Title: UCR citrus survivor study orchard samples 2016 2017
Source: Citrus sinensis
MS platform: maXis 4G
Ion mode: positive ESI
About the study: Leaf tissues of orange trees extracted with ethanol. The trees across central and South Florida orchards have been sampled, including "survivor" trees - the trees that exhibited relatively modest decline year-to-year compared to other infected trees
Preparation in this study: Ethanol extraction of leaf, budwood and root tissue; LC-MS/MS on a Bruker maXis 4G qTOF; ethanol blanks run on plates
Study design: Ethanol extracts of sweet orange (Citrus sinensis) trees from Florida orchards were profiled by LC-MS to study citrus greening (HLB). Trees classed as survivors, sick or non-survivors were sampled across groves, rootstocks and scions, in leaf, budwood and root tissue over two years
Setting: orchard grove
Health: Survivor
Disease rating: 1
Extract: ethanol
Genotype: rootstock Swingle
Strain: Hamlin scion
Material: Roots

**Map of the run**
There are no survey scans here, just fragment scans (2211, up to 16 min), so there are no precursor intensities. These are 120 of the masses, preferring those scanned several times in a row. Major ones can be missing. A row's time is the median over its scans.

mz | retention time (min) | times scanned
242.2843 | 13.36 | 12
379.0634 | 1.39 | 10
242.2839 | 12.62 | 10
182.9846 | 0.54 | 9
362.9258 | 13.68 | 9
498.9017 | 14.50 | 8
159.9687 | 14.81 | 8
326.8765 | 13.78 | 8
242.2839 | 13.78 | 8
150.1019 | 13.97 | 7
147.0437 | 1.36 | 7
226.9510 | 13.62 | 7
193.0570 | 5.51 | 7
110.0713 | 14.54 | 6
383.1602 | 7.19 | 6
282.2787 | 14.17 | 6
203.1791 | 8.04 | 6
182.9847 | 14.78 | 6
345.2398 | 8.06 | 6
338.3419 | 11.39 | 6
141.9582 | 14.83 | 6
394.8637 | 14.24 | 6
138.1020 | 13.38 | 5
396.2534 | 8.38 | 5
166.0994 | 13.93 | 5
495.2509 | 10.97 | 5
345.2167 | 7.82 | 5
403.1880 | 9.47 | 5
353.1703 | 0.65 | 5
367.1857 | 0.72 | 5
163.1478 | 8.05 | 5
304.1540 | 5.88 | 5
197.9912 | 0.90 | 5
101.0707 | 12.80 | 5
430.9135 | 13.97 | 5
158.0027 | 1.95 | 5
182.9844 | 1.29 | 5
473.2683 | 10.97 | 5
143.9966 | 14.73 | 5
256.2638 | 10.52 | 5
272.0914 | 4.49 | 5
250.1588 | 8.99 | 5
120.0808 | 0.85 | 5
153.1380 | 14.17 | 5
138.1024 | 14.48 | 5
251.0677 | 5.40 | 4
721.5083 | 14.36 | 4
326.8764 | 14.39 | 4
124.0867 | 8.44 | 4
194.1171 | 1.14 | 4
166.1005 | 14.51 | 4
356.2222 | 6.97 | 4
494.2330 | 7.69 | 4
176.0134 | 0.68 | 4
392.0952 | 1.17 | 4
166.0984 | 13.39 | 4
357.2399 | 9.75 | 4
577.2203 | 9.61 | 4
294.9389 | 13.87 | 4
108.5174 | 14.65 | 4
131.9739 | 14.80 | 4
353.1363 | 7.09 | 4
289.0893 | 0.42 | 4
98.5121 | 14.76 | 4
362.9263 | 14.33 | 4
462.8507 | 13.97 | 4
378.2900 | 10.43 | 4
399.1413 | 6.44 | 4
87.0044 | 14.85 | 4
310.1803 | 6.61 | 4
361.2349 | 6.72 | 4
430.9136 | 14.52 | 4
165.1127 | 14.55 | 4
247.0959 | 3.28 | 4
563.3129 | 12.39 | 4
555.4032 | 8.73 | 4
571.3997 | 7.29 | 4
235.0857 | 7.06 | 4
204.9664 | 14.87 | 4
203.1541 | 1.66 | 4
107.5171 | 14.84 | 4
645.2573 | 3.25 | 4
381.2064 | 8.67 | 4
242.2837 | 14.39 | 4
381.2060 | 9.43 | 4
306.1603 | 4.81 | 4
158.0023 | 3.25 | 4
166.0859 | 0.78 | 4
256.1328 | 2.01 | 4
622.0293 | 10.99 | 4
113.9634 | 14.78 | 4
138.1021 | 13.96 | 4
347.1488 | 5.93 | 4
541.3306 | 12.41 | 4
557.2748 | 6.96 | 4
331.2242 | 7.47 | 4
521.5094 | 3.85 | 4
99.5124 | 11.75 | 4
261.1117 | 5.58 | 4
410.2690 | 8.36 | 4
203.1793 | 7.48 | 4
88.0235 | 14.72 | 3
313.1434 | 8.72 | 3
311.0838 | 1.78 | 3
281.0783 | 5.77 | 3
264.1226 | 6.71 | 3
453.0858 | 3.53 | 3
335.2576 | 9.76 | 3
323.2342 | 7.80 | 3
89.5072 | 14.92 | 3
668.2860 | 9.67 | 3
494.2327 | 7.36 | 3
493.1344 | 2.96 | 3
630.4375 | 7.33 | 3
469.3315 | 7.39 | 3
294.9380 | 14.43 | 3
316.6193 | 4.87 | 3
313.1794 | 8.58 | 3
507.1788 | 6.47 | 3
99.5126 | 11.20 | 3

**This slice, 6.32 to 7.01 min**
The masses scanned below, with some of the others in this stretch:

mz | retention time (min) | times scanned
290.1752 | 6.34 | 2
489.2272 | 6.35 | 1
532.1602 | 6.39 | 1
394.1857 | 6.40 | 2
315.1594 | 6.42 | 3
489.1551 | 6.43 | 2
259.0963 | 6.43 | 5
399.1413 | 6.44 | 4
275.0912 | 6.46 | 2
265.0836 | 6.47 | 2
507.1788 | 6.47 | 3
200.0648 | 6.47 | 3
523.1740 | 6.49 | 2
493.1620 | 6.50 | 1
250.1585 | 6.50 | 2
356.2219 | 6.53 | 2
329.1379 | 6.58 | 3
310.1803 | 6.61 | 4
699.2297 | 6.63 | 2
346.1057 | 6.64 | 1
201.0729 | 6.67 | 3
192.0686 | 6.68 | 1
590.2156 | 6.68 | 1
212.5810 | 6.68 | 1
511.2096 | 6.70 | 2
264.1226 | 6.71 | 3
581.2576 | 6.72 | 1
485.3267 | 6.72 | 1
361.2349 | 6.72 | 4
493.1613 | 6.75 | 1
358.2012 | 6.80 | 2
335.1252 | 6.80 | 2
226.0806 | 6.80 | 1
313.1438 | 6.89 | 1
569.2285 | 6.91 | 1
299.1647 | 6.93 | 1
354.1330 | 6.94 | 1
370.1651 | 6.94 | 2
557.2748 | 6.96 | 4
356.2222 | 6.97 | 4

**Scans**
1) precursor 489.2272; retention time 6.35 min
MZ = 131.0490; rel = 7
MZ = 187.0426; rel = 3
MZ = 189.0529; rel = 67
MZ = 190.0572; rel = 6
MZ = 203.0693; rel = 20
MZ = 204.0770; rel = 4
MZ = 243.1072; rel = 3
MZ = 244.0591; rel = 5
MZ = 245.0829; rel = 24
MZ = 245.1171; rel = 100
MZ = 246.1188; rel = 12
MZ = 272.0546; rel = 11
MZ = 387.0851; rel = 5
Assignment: Ion formula C30H33O6+; adduct and structure open. Confidence 0.96.
Peaks:
- 131.0490: C9H7O+
- 189.0529: C11H9O3+
- 203.0693: C12H11O3+
- 245.1171: C15H17O3+

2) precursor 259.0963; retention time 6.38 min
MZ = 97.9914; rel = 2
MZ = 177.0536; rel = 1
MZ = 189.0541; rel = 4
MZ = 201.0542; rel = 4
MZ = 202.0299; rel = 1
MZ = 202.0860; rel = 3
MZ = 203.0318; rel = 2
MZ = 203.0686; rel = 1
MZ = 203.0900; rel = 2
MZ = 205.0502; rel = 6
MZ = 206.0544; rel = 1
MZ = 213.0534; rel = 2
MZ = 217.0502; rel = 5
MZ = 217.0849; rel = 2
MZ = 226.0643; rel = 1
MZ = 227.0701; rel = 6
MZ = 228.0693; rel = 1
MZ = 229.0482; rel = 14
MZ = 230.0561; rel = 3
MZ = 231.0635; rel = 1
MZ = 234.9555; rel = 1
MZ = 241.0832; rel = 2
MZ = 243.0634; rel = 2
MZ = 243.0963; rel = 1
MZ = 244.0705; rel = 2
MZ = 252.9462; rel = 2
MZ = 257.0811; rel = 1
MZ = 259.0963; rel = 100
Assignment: Ion formula C15H15O4+; adduct and structure open. Confidence 1.00.
Peaks:
- 177.0536: C10H9O3+ (C5H6O lost)
- 189.0541: C11H9O3+ (C4H6O lost)
- 201.0542: C12H9O3+ (C3H6O lost)
- 203.0318: C11H7O4+ (C4H8 lost)
- 203.0686: C12H11O3+ (C3H4O lost)
- 205.0502: C11H9O4+ (C4H6 lost)
- 213.0534: C13H9O3+ (C2H6O lost)
- 217.0502: C12H9O4+ (C3H6 lost)
- 217.0849: C13H13O3+ (C2H2O lost)
- 227.0701: C14H11O3+ (CH4O lost)
- 229.0482: C13H9O4+ (C2H6 lost)
- 231.0635: C13H11O4+ (C2H4 lost)
- 241.0832: C15H13O3+ (H2O lost)
- 243.0634: C14H11O4+ (CH4 lost)
- 259.0963: precursor

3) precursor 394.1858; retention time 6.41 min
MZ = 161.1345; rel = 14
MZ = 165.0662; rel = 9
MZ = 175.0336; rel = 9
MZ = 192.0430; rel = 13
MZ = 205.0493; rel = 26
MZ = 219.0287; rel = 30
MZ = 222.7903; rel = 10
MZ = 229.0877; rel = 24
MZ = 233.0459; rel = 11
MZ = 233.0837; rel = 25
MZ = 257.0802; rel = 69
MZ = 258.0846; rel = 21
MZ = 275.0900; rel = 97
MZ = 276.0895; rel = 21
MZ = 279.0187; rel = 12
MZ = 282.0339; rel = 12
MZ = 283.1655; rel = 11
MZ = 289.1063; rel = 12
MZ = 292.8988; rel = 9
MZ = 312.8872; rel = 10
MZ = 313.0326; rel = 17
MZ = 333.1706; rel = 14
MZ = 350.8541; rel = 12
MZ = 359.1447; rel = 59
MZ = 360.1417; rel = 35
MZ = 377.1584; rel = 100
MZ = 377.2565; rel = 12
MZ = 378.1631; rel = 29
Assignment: Ion formula C20H28NO7+; adduct and structure open. Confidence 0.98.
Peaks:
- 205.0493: C11H9O4+
- 219.0287: C11H7O5+
- 233.0459: C12H9O5+
- 275.0900: C15H15O5+
- 289.1063: C16H17O5+
- 333.1706: C19H25O5+ (CH3NO2 lost)
- 360.1417: C19H22NO6+
- 377.1584: C20H25O7+ (NH3 lost)

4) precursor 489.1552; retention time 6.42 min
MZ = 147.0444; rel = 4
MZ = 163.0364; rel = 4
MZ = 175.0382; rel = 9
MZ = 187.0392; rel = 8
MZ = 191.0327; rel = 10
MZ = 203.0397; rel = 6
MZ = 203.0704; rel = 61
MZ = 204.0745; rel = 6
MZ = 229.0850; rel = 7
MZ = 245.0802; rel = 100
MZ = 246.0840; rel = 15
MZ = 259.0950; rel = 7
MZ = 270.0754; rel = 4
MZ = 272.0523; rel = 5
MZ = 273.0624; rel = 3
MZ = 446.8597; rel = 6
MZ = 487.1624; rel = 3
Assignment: Ion formula C28H25O8+; adduct and structure open. Confidence 0.97.
Peaks:
- 147.0444: C9H7O2+
- 175.0382: C10H7O3+
- 187.0392: C11H7O3+
- 191.0327: C10H7O4+
- 203.0704: C12H11O3+
- 229.0850: C14H13O3+
- 245.0802: C14H13O4+
- 259.0950: C15H15O4+

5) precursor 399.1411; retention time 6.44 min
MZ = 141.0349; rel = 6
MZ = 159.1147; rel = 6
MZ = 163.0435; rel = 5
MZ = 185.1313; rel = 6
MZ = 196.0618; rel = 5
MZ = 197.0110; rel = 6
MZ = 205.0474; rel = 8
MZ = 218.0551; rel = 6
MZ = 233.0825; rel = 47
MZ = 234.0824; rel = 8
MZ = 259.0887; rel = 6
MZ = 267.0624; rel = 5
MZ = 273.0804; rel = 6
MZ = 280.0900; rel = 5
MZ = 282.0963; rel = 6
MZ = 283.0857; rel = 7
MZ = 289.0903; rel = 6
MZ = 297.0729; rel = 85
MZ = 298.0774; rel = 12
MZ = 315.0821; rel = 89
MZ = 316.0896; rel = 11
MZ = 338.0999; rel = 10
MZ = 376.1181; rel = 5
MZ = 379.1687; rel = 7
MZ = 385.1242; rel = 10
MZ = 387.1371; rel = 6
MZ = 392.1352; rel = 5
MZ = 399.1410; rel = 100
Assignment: Likely formula C20H24O7 ([M+Na]+, ion C20H24NaO7+). Confidence 0.92.
Peaks:
- 185.1313: C14H17+
- 267.0624: C14H12NaO4+
- 315.0821: C15H16NaO6+ (C5H8O lost)
- 385.1242: C19H22NaO7+ (CH2 lost)
- 399.1410: precursor

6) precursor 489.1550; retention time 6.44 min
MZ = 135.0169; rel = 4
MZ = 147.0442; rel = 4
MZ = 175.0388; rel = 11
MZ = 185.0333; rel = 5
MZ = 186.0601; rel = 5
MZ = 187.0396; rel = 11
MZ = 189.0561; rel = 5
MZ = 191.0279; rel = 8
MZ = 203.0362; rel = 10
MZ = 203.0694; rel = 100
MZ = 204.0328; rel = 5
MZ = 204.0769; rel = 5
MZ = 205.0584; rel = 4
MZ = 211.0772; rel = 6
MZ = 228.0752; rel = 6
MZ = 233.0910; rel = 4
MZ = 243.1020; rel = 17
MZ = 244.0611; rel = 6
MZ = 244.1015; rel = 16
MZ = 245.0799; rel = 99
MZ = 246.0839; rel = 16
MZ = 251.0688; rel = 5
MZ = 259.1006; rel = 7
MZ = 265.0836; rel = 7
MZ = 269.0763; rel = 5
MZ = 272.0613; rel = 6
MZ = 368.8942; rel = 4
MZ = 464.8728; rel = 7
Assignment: Ion formula C28H25O8+; adduct and structure open. Confidence 0.97.
Peaks:
- 147.0442: C9H7O2+
- 175.0388: C10H7O3+
- 187.0396: C11H7O3+
- 203.0694: C12H11O3+
- 243.1020: C15H15O3+
- 245.0799: C14H13O4+
- 251.0688: C16H11O3+
- 265.0836: C17H13O3+

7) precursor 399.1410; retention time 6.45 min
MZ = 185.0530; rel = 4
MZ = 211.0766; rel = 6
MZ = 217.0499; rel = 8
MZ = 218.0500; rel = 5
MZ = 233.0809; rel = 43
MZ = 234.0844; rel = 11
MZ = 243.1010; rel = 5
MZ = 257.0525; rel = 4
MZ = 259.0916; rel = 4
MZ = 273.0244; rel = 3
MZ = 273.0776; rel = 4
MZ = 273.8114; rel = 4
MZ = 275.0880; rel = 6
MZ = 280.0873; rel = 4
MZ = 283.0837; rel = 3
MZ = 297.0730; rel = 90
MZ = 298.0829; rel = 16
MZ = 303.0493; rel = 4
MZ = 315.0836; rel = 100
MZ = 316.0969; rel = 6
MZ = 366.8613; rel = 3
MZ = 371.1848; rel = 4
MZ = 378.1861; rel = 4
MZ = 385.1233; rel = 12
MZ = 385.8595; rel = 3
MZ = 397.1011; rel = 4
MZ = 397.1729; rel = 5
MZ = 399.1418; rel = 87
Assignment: Likely formula C20H24O7 ([M+Na]+, ion C20H24NaO7+). Confidence 0.94.
Peaks:
- 211.0766: C14H11O2+
- 217.0499: C12H9O4+
- 233.0809: C13H13O4+
- 243.1010: C15H15O3+
- 275.0880: C13H16NaO5+
- 385.1233: C19H22NaO7+ (CH2 lost)
- 399.1418: precursor

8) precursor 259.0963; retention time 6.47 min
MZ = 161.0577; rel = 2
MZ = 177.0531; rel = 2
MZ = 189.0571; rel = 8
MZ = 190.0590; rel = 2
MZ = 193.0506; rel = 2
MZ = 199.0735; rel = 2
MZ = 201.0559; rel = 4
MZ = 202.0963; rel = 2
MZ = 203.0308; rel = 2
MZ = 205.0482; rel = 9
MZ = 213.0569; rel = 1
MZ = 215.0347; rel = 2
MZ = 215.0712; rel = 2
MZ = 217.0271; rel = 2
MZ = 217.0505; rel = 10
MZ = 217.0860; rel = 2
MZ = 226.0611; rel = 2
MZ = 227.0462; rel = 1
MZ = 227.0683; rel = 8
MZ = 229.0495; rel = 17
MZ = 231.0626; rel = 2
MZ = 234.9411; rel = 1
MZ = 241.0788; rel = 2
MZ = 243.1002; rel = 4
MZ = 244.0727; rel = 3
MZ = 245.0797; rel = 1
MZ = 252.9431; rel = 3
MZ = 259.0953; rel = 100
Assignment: Ion formula C15H15O4+; adduct and structure open. Confidence 1.00.
Peaks:
- 177.0531: C10H9O3+ (C5H6O lost)
- 193.0506: C10H9O4+ (C5H6 lost)
- 199.0735: C13H11O2+ (C2H4O2 lost)
- 201.0559: C12H9O3+ (C3H6O lost)
- 205.0482: C11H9O4+ (C4H6 lost)
- 215.0347: C12H7O4+ (C3H8 lost)
- 215.0712: C13H11O3+ (C2H4O lost)
- 217.0505: C12H9O4+ (C3H6 lost)
- 217.0860: C13H13O3+ (C2H2O lost)
- 227.0683: C14H11O3+ (CH4O lost)
- 229.0495: C13H9O4+ (C2H6 lost)
- 231.0626: C13H11O4+ (C2H4 lost)
- 245.0797: C14H13O4+ (CH2 lost)
- 259.0953: precursor

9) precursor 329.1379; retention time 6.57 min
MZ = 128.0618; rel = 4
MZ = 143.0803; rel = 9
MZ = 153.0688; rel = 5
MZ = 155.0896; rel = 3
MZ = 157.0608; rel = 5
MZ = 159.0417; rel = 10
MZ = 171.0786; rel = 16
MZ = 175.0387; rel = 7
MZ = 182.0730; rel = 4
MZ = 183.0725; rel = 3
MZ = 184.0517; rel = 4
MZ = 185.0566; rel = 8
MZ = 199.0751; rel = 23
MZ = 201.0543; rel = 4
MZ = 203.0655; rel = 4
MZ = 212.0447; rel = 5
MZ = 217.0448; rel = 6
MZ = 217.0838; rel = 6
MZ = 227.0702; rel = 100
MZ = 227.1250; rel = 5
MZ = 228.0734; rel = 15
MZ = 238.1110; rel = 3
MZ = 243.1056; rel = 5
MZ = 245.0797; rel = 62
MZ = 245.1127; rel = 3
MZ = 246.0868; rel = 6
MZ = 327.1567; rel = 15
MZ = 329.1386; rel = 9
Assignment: Ion formula C19H21O5+; adduct and structure open. Confidence 1.00.
Peaks:
- 153.0688: C12H9+
- 171.0786: C12H11O+
- 175.0387: C10H7O3+
- 199.0751: C13H11O2+
- 201.0543: C12H9O3+
- 217.0838: C13H13O3+
- 227.0702: C14H11O3+
- 245.0797: C14H13O4+ (C5H8O lost)
- 329.1386: precursor
Chance of each structure for C19H22O6 [M+H-H2O]+:
- CC(C)CC(=O)OC1C(O)c2c(ccc3ccc(=O)oc23)OC1(C)C 0.08
- CC(C)CC(=O)OC1c2c(ccc3ccc(=O)oc23)OC(C)(C)C1O 0.05
- none of these 0.87

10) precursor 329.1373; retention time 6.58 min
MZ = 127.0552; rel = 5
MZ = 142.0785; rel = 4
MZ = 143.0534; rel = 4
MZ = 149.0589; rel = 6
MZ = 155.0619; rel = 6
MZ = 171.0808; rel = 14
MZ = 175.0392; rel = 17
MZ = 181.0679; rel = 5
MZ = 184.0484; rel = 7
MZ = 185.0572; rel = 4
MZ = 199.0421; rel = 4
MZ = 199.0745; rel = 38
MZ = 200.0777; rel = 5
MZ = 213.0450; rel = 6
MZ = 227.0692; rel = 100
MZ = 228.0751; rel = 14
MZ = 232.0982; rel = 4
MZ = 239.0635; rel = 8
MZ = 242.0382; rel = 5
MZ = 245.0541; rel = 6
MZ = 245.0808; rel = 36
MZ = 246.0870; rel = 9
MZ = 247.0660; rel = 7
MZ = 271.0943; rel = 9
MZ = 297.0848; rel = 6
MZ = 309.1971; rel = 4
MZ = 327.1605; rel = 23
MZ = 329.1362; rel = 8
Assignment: Ion formula C19H21O5+; adduct and structure open. Confidence 1.00.
Peaks:
- 127.0552: C10H7+
- 149.0589: C9H9O2+
- 171.0808: C12H11O+
- 175.0392: C10H7O3+
- 199.0745: C13H11O2+
- 227.0692: C14H11O3+
- 245.0808: C14H13O4+ (C5H8O lost)
- 271.0943: C16H15O4+ (C3H6O lost)
- 329.1362: precursor
Chance of each structure for C19H22O6 [M+H-H2O]+:
- CC(C)CC(=O)OC1C(O)c2c(ccc3ccc(=O)oc23)OC1(C)C 0.08
- CC(C)CC(=O)OC1c2c(ccc3ccc(=O)oc23)OC(C)(C)C1O 0.05
- none of these 0.87

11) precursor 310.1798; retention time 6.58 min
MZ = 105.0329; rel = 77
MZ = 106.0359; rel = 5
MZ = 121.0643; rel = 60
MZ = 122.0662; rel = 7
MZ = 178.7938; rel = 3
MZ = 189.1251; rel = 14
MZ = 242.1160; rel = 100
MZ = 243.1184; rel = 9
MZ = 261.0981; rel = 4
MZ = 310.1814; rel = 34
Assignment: Ion formula C20H24NO2+; adduct and structure open. Confidence 1.00.
Peaks:
- 105.0329: C7H5O+
- 121.0643: C8H9O+
- 242.1160: C15H16NO2+ (C5H8 lost)
- 310.1814: precursor

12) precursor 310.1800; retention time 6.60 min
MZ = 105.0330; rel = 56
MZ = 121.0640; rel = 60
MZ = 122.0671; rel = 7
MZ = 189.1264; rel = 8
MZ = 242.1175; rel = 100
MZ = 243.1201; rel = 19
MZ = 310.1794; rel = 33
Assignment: Ion formula C20H24NO2+; adduct and structure open. Confidence 1.00. Likely class: Benzene and substituted derivatives.
Peaks:
- 105.0330: C7H5O+
- 121.0640: C8H9O+
- 189.1264: C13H17O+
- 242.1175: C15H16NO2+ (C5H8 lost)
- 310.1794: precursor

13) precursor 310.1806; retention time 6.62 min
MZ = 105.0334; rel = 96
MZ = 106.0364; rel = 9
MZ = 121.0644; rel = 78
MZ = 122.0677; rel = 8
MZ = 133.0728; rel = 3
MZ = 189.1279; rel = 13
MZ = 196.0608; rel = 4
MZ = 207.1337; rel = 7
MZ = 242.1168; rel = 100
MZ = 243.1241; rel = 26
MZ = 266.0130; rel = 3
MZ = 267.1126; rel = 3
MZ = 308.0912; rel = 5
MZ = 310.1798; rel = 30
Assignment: Ion formula C20H24NO2+; adduct and structure open. Confidence 1.00.
Peaks:
- 105.0334: C7H5O+
- 121.0644: C8H9O+
- 189.1279: C13H17O+
- 242.1168: C15H16NO2+ (C5H8 lost)
- 310.1798: precursor

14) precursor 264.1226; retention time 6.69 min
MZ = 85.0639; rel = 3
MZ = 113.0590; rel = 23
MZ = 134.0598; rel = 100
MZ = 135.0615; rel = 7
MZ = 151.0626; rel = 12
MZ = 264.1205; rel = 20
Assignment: Likely formula C14H17NO4 ([M+H]+, ion C14H18NO4+). Confidence 0.98.
Peaks:
- 113.0590: C6H9O2+
- 134.0598: C8H8NO+
- 264.1205: precursor

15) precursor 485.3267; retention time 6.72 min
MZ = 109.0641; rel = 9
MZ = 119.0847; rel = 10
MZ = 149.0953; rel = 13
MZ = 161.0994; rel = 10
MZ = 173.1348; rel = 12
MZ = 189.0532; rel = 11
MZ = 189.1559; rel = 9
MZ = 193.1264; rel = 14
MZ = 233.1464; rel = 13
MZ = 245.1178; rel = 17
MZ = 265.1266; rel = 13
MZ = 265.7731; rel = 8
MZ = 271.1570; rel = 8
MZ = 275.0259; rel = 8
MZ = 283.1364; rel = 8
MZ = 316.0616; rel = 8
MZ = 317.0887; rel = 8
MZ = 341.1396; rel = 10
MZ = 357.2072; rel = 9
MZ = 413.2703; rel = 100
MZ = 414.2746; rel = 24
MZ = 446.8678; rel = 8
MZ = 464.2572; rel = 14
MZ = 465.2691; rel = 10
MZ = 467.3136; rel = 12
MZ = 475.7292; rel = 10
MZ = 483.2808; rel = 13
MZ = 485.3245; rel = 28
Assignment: Ion formula C30H45O5+; adduct and structure open. Confidence 0.96.
Peaks:
- 109.0641: C7H9O+
- 119.0847: C9H11+
- 149.0953: C10H13O+
- 189.0532: C11H9O3+
- 245.1178: C15H17O3+
- 357.2072: C22H29O4+
- 413.2703: C26H37O4+ (C4H8O lost)
- 467.3136: C30H43O4+ (H2O lost)
- 485.3245: precursor

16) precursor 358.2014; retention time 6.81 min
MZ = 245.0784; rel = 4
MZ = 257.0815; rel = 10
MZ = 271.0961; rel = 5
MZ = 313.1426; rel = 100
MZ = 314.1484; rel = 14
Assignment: Ion formula C21H28NO4+; adduct and structure open. Confidence 0.96.
Peaks:
- 257.0815: C15H13O4+
- 271.0961: C16H15O4+ (C5H13N lost)
- 313.1426: C19H21O4+ (C2H7N lost)

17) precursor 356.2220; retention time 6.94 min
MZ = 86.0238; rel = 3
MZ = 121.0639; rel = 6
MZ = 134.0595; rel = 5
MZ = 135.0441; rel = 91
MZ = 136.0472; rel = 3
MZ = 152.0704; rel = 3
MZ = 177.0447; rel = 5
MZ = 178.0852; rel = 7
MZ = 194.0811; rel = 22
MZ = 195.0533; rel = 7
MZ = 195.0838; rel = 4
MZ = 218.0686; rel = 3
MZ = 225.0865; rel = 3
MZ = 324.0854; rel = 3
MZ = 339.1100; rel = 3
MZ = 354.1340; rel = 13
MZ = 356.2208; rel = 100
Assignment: Ion formula C22H30NO3+; adduct and structure open. Confidence 0.93.
Peaks:
- 121.0639: C8H9O+
- 134.0595: C8H8NO+
- 135.0441: C8H7O2+
- 178.0852: C10H12NO2+
- 194.0811: C10H12NO3+
- 356.2208: precursor

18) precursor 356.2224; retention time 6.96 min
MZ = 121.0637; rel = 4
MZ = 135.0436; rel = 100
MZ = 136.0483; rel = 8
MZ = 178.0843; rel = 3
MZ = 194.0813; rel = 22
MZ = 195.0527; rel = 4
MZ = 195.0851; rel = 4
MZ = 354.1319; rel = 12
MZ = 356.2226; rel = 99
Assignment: Ion formula C22H30NO3+; adduct and structure open. Confidence 0.93.
Peaks:
- 135.0436: C8H7O2+
- 194.0813: C10H12NO3+
- 356.2226: precursor

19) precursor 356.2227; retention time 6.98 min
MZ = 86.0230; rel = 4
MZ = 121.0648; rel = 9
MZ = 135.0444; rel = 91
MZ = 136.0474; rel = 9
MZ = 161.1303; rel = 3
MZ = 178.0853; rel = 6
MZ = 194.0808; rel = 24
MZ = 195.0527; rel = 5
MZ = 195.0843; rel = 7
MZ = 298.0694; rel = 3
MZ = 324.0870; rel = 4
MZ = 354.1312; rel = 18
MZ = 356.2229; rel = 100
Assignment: Ion formula C22H30NO3+; adduct and structure open. Confidence 0.93.
Peaks:
- 86.0230: C3H4NO2+
- 121.0648: C8H9O+
- 135.0444: C8H7O2+
- 178.0853: C10H12NO2+
- 194.0808: C10H12NO3+
- 356.2229: precursor

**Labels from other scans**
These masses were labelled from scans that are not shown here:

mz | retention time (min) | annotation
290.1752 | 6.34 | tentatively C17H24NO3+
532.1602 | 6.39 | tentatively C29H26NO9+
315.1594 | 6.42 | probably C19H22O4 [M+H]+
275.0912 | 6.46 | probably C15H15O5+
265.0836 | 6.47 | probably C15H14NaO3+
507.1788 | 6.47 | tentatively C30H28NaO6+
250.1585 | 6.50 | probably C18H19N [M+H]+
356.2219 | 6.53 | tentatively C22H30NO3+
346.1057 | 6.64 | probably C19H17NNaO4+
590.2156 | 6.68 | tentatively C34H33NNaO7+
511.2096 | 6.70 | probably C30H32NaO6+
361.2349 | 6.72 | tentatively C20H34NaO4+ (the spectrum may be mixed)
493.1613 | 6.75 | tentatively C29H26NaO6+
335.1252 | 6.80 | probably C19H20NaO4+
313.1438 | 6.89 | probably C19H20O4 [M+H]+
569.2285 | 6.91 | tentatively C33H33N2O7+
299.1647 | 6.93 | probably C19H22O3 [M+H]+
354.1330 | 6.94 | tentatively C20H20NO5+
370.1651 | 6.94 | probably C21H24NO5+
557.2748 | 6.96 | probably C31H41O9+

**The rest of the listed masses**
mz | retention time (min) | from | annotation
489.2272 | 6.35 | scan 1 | C30H33O6+
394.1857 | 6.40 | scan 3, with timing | probably [M+NH4]+ of the molecule that gives 399.1413 (C20H24O7)
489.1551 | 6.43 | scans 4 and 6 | C28H25O8+
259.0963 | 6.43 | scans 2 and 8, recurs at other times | C15H15O4+ (perhaps background, or a peak's tail)
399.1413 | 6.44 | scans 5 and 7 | probably C20H24O7 [M+Na]+
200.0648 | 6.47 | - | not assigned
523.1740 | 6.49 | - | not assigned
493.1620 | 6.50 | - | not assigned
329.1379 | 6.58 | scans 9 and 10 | C19H21O5+
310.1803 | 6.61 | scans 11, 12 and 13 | C20H24NO2+
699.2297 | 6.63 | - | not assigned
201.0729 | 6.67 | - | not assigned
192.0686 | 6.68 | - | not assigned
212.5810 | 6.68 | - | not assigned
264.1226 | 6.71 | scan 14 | probably C14H17NO4 [M+H]+
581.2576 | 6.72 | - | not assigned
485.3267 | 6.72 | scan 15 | C30H45O5+
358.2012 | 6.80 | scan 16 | C21H28NO4+
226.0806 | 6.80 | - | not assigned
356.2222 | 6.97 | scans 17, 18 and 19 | C22H30NO3+

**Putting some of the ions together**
- At 6.44 min, 2 masses probably come from one molecule, C20H24O7: 399.1413 [M+Na]+ and 394.1857 [M+NH4]+.